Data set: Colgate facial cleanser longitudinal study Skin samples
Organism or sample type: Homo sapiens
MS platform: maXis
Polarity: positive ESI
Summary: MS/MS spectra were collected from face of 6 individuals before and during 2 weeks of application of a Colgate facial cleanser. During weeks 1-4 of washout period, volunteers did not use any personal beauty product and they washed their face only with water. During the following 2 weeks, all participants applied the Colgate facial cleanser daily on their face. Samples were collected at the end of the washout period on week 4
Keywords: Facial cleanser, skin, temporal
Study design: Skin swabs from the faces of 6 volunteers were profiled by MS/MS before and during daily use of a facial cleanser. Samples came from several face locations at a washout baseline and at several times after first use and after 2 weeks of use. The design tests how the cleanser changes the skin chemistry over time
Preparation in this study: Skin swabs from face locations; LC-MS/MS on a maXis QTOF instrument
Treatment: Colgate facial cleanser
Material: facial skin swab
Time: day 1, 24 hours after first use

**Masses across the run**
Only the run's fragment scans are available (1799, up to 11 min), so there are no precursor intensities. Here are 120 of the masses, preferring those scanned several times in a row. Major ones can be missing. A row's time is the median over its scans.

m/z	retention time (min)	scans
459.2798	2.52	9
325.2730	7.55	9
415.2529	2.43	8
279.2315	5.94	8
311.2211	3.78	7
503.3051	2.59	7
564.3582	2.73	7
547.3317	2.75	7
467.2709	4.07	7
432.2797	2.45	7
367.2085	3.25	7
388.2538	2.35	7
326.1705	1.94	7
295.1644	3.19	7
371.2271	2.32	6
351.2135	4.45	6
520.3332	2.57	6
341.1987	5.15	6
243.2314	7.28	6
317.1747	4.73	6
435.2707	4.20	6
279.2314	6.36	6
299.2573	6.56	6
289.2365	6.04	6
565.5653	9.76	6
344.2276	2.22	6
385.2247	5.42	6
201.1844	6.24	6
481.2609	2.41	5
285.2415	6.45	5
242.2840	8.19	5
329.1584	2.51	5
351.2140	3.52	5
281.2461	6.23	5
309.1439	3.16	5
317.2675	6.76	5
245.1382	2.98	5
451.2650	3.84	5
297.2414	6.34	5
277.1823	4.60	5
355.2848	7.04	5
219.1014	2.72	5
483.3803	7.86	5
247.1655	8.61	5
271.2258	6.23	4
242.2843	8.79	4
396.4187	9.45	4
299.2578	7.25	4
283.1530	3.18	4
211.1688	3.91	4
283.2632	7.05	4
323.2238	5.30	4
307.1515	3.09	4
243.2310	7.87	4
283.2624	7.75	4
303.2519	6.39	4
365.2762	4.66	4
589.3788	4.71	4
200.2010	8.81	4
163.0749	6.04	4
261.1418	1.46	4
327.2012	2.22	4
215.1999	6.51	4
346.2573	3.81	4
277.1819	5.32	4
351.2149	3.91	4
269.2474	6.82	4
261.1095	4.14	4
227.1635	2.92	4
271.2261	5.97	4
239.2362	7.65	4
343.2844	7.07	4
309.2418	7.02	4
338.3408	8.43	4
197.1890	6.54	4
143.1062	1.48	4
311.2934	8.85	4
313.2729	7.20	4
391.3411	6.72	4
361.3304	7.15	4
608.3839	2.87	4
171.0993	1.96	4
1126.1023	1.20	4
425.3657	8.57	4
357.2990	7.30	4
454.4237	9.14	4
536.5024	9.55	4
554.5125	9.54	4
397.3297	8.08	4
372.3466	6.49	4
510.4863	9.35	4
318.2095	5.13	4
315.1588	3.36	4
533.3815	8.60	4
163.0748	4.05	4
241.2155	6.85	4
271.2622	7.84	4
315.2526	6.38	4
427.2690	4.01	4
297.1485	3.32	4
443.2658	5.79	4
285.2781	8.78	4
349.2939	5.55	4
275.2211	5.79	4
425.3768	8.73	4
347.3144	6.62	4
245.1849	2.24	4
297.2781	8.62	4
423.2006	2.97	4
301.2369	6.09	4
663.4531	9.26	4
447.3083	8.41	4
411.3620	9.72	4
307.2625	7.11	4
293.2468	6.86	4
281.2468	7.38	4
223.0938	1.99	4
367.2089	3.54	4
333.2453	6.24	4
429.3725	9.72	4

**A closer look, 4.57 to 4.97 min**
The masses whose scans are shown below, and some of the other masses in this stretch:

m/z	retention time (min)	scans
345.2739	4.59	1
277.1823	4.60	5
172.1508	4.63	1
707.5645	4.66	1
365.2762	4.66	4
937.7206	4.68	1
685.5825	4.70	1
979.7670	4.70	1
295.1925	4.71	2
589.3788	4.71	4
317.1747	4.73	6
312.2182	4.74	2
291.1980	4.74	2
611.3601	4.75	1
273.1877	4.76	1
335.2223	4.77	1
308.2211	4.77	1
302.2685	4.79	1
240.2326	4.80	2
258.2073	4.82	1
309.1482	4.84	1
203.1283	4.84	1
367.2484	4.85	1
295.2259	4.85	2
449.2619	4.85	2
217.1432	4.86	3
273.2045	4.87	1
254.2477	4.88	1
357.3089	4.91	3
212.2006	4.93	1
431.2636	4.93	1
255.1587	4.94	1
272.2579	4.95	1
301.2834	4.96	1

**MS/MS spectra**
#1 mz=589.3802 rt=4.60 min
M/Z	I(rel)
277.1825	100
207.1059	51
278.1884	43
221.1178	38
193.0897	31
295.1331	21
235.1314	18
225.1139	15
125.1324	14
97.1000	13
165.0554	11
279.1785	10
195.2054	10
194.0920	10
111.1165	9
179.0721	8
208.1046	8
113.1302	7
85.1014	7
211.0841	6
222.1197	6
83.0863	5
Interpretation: Composition C28H61O8S2+; not identified further. Confidence 0.96.
Peak assignments: 83.0863: C6H11+; 85.1014: C6H13+; 97.1000: C7H13+; 111.1165: C8H15+; 125.1324: C9H17+; 165.0554: C9H9O3+; 179.0721: C7H15O3S+; 193.0897: C8H17O3S+; 207.1059: C9H19O3S+; 221.1178: C13H17O3+; 225.1139: C9H21O4S+; 235.1314: C14H19O3+; 277.1825: C14H29O3S+

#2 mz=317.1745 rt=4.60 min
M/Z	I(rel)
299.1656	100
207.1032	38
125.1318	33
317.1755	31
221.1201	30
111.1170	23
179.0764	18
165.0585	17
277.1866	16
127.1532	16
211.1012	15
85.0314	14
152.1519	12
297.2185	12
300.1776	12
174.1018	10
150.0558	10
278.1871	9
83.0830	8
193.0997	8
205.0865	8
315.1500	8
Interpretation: C19H25O4+; most likely C19H24O4 as [M+H]+. No structure assigned.

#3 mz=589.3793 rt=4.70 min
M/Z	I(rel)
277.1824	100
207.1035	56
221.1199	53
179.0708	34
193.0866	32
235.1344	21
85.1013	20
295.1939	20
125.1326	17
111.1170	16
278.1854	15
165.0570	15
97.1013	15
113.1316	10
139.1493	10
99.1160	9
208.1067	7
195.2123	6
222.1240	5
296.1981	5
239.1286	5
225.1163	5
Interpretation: Composition C28H61O8S2+; not identified further. Confidence 0.96.
Peak assignments: 85.1013: C6H13+; 97.1013: C7H13+; 99.1160: C7H15+; 111.1170: C8H15+; 113.1316: C8H17+; 125.1326: C9H17+; 165.0570: C6H13O3S+; 179.0708: C10H11O3+; 193.0866: C11H13O3+; 207.1035: C9H19O3S+; 221.1199: C10H21O3S+; 225.1163: C9H21O4S+; 239.1286: C13H19O4+; 277.1824: C14H29O3S+; 295.1939: C14H31O4S+

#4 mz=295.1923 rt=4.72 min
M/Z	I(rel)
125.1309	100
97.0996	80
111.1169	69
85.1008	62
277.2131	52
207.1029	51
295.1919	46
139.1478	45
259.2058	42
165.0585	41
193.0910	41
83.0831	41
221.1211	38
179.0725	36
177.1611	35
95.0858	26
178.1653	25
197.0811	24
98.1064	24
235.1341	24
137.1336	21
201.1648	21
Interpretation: Tentative composition C14H31O4S+. Some main peaks are unassigned, so the spectrum may be mixed.

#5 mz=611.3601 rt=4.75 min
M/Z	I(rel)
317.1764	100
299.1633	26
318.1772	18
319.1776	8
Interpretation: Tentative composition C28H60NaO8S2+. Confidence 0.67.

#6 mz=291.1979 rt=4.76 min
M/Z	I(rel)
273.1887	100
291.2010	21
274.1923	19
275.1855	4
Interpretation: C15H31O3S+; most likely C15H30O3S as [M+H]+. No structure assigned. Confidence 0.78.
Peak assignments: 273.1887: C15H29O2S+ loss of H2O; 291.2010: precursor

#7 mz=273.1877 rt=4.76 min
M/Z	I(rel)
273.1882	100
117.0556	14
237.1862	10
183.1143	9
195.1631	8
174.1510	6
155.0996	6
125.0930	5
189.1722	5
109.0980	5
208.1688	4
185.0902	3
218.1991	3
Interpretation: Tentative composition C15H29O2S+. This ion alone may not settle the call.

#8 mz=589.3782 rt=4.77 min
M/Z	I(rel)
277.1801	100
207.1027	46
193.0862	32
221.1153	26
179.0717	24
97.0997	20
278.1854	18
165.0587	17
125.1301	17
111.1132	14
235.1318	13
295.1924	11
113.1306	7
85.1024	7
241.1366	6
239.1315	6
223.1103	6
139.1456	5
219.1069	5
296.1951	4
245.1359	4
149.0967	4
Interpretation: Composition C28H61O8S2+; not identified further. Confidence 0.96.
Peak assignments: 85.1024: C6H13+; 149.0967: C10H13O+; 165.0587: C6H13O3S+; 193.0862: C11H13O3+; 207.1027: C12H15O3+; 221.1153: C13H17O3+; 235.1318: C14H19O3+; 239.1315: C10H23O4S+; 245.1359: C16H21S+; 277.1801: C17H25O3+

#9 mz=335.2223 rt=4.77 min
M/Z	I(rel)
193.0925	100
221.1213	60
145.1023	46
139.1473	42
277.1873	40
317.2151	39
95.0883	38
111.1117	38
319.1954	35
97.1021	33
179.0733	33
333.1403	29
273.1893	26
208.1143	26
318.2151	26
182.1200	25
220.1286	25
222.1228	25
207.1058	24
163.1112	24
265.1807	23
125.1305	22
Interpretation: Tentative composition C20H31O4+. This scan alone may not settle the call. Some main peaks are unassigned, so the spectrum may be mixed.

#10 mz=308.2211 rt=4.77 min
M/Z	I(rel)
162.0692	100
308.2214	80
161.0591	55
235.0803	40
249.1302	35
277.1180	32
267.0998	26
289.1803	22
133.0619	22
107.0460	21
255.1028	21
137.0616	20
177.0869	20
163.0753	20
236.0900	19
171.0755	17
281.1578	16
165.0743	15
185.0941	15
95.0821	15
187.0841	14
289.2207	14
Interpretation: Tentative composition C18H30NO3+. Some main peaks are unassigned, so the spectrum may be mixed.

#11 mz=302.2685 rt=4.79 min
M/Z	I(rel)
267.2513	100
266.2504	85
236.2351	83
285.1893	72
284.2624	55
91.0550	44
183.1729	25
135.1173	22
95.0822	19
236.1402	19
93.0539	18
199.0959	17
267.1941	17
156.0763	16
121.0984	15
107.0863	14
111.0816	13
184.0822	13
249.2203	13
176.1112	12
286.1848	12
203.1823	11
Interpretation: Tentative composition C17H36NO3+.

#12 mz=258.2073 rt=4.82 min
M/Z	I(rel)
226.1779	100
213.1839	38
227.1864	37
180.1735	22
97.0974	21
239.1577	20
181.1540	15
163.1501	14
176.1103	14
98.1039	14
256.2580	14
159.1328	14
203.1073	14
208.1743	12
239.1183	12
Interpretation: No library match. Tentative formulas, best first: C14H28NO3+, score 0.41.

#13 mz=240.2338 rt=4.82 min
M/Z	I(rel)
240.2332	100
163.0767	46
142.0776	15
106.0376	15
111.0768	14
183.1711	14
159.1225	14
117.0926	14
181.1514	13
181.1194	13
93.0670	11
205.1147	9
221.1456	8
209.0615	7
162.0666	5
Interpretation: Tentative composition C15H30NO+. This scan alone may not settle the call. Some main peaks are unassigned, so the spectrum may be mixed.

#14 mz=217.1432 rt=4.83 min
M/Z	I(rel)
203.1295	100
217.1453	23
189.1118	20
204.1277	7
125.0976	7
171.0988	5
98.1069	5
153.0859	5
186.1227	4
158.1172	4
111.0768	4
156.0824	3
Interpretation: Composition C11H21O4+; not identified further. This scan alone may not settle the call.

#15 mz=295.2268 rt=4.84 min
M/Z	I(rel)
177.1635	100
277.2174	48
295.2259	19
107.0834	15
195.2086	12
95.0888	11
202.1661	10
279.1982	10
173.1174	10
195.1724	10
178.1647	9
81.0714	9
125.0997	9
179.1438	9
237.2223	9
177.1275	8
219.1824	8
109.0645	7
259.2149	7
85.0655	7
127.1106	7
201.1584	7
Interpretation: Composition C18H31O3+; not identified further. Confidence 0.99.
Peak assignments: 85.0655: C5H9O+; 109.0645: C7H9O+; 127.1106: C8H15O+; 173.1174: C9H17O3+; 177.1275: C12H17O+; 177.1635: C13H21+; 179.1438: C12H19O+; 195.1724: C13H23O+; 237.2223: C16H29O+ loss of C2H2O2; 277.2174: C18H29O2+ loss of H2O; 295.2259: precursor

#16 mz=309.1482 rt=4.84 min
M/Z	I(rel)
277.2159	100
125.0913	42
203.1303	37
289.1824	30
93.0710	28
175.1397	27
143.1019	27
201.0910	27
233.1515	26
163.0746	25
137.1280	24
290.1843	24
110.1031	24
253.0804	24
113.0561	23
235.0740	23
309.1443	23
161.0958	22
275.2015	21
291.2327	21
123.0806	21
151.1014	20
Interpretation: Tentative composition C20H21O3+. This scan alone may not settle the call. Some main peaks are unassigned, so the spectrum may be mixed.

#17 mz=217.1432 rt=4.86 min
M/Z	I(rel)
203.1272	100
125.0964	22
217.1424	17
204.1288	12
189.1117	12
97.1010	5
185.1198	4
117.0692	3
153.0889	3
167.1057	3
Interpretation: C11H21O4+; most likely C11H20O4 as [M+H]+. No structure assigned. Confidence 0.99.
Chance of each structure for C11H20O4 [M+H]+: 41% Dimethyl azelate, COC(=O)CCCCCCCC(=O)OC; 6% Undecanedioic acid, O=C(O)CCCCCCCCCC(=O)O; 4% 10-Methoxy-10-oxodecanoic acid, COC(=O)CCCCCCCCC(=O)O; 49% not listed
Peak assignments: 97.1010: C7H13+; 125.0964: C8H13O+ loss of C3H8O3; 189.1117: C9H17O4+ loss of C2H4; 203.1272: C10H19O4+ loss of CH2

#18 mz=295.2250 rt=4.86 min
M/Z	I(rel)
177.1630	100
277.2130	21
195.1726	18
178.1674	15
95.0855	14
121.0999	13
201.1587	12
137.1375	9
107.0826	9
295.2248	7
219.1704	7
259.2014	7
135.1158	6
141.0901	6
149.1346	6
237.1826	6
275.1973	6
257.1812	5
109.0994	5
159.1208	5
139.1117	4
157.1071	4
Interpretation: Tentative composition C18H31O3+. Confidence 0.85.
Peak assignments: 95.0855: C7H11+; 121.0999: C9H13+; 135.1158: C10H15+; 139.1117: C9H15O+; 141.0901: C8H13O2+; 177.1630: C13H21+; 195.1726: C13H23O+; 237.1826: C15H25O2+ loss of C3H6O; 295.2248: precursor

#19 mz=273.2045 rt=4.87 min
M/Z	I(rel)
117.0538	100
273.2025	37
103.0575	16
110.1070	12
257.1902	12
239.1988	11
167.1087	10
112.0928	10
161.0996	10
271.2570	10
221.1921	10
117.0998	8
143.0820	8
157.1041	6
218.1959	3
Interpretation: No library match. Tentative formulas, best first: C15H29O4+, score 0.09. Fragments with one fitting formula: 117.0538 C5H9O3+.

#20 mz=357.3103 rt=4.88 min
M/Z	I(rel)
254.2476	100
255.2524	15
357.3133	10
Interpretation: Tentatively carboxymethyl-dimethyl-[3-(tridecanoylamino)propyl]azanium, CCCCCCCCCCCCC(=O)NCCC[N+](C)(C)CC(=O)[O-] or a related isomer (C20H40N2O3, [M+H]+). Confidence 0.51.
Peak assignments: 254.2476: C16H32NO+; 357.3133: precursor

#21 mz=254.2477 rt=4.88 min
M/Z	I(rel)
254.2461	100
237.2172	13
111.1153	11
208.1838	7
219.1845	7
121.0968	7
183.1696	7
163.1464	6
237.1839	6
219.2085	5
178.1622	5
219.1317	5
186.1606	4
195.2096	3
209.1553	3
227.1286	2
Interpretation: Tentative composition C16H32NO+. May be an in-source fragment.

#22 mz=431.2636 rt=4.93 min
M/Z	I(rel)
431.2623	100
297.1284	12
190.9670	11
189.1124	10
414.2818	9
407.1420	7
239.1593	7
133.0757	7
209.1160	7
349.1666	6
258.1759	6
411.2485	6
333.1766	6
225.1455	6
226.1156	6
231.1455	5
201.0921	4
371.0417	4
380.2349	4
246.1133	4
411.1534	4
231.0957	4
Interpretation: Tentative composition C20H40NaO8+. This ion alone may not settle the call.

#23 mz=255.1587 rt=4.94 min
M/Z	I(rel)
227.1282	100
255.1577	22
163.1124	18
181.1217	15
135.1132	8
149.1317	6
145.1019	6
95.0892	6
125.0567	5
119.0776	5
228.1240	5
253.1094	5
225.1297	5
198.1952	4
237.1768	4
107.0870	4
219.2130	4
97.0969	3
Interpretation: Tentative composition C14H23O4+. This scan alone may not settle the call. Confidence 0.80.
Chance of each structure for C14H22O4 [M+H]+: 4% ethyl 2-hydroxy-4-oxo-6-pentylcyclohex-2-ene-1-carboxylate, CCCCCC1CC(=O)C=C(O)C1C(=O)OCC; 3% CCOC(=O)CC1(C)CCC2C1C(=O)OC2(C)C; 3% CCCC12CCC(O1)C(C)(C(=O)OCC)C(=O)C2; 90% not listed
Peak assignments: 145.1019: C11H13+; 149.1317: C11H17+; 163.1124: C11H15O+ loss of C3H8O3; 181.1217: C11H17O2+ loss of C3H6O2; 227.1282: C12H19O4+ loss of C2H4; 255.1577: precursor

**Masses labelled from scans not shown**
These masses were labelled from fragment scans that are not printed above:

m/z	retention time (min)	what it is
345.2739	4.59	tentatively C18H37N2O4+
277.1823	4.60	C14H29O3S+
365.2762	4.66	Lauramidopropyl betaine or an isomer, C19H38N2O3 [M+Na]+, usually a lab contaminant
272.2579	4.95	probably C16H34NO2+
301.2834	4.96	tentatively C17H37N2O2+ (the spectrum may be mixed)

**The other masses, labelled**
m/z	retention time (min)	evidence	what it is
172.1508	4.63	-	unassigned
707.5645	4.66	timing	probably [2M+Na]+ of the molecule that gives 365.2762 (Lauramidopropyl betaine or an isomer), usually a lab contaminant
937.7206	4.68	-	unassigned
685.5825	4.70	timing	probably [2M+H]+ of the molecule that gives 365.2762 (Lauramidopropyl betaine or an isomer), usually a lab contaminant
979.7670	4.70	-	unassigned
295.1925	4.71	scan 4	tentatively C14H31O4S+ (the spectrum may be mixed)
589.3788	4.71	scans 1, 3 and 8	C28H61O8S2+
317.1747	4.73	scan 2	probably C19H24O4 [M+H]+
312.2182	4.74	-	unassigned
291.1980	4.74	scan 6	probably C15H30O3S [M+H]+
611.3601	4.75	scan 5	tentatively C28H60NaO8S2+
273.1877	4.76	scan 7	tentatively C15H29O2S+
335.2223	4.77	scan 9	tentatively C20H31O4+ (the spectrum may be mixed)
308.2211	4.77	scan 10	tentatively C18H30NO3+ (the spectrum may be mixed)
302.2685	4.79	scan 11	tentatively C17H36NO3+
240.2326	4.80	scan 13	tentatively C15H30NO+ (the spectrum may be mixed)
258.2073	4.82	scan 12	unassigned
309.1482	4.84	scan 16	tentatively C20H21O3+ (the spectrum may be mixed)
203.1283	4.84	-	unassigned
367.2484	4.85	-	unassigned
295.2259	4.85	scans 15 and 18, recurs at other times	C18H31O3+ (perhaps background, or a peak's tail)
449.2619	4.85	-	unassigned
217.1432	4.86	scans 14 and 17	probably C11H20O4 [M+H]+
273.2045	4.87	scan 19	unassigned
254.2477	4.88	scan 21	tentatively C16H32NO+
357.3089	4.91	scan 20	tentatively carboxymethyl-dimethyl-[3-(tridecanoylamino)propyl]azanium or an isomer, C20H40N2O3 [M+H]+, usually a lab contaminant
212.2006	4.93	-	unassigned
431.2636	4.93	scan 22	tentatively C20H40NaO8+
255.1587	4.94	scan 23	tentatively C14H23O4+

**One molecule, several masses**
- At 4.66 min, 3 masses probably come from one molecule, Lauramidopropyl betaine or an isomer (C19H38N2O3), usually a lab contaminant: 365.2762 [M+Na]+, 685.5825 [2M+H]+ and 707.5645 [2M+Na]+.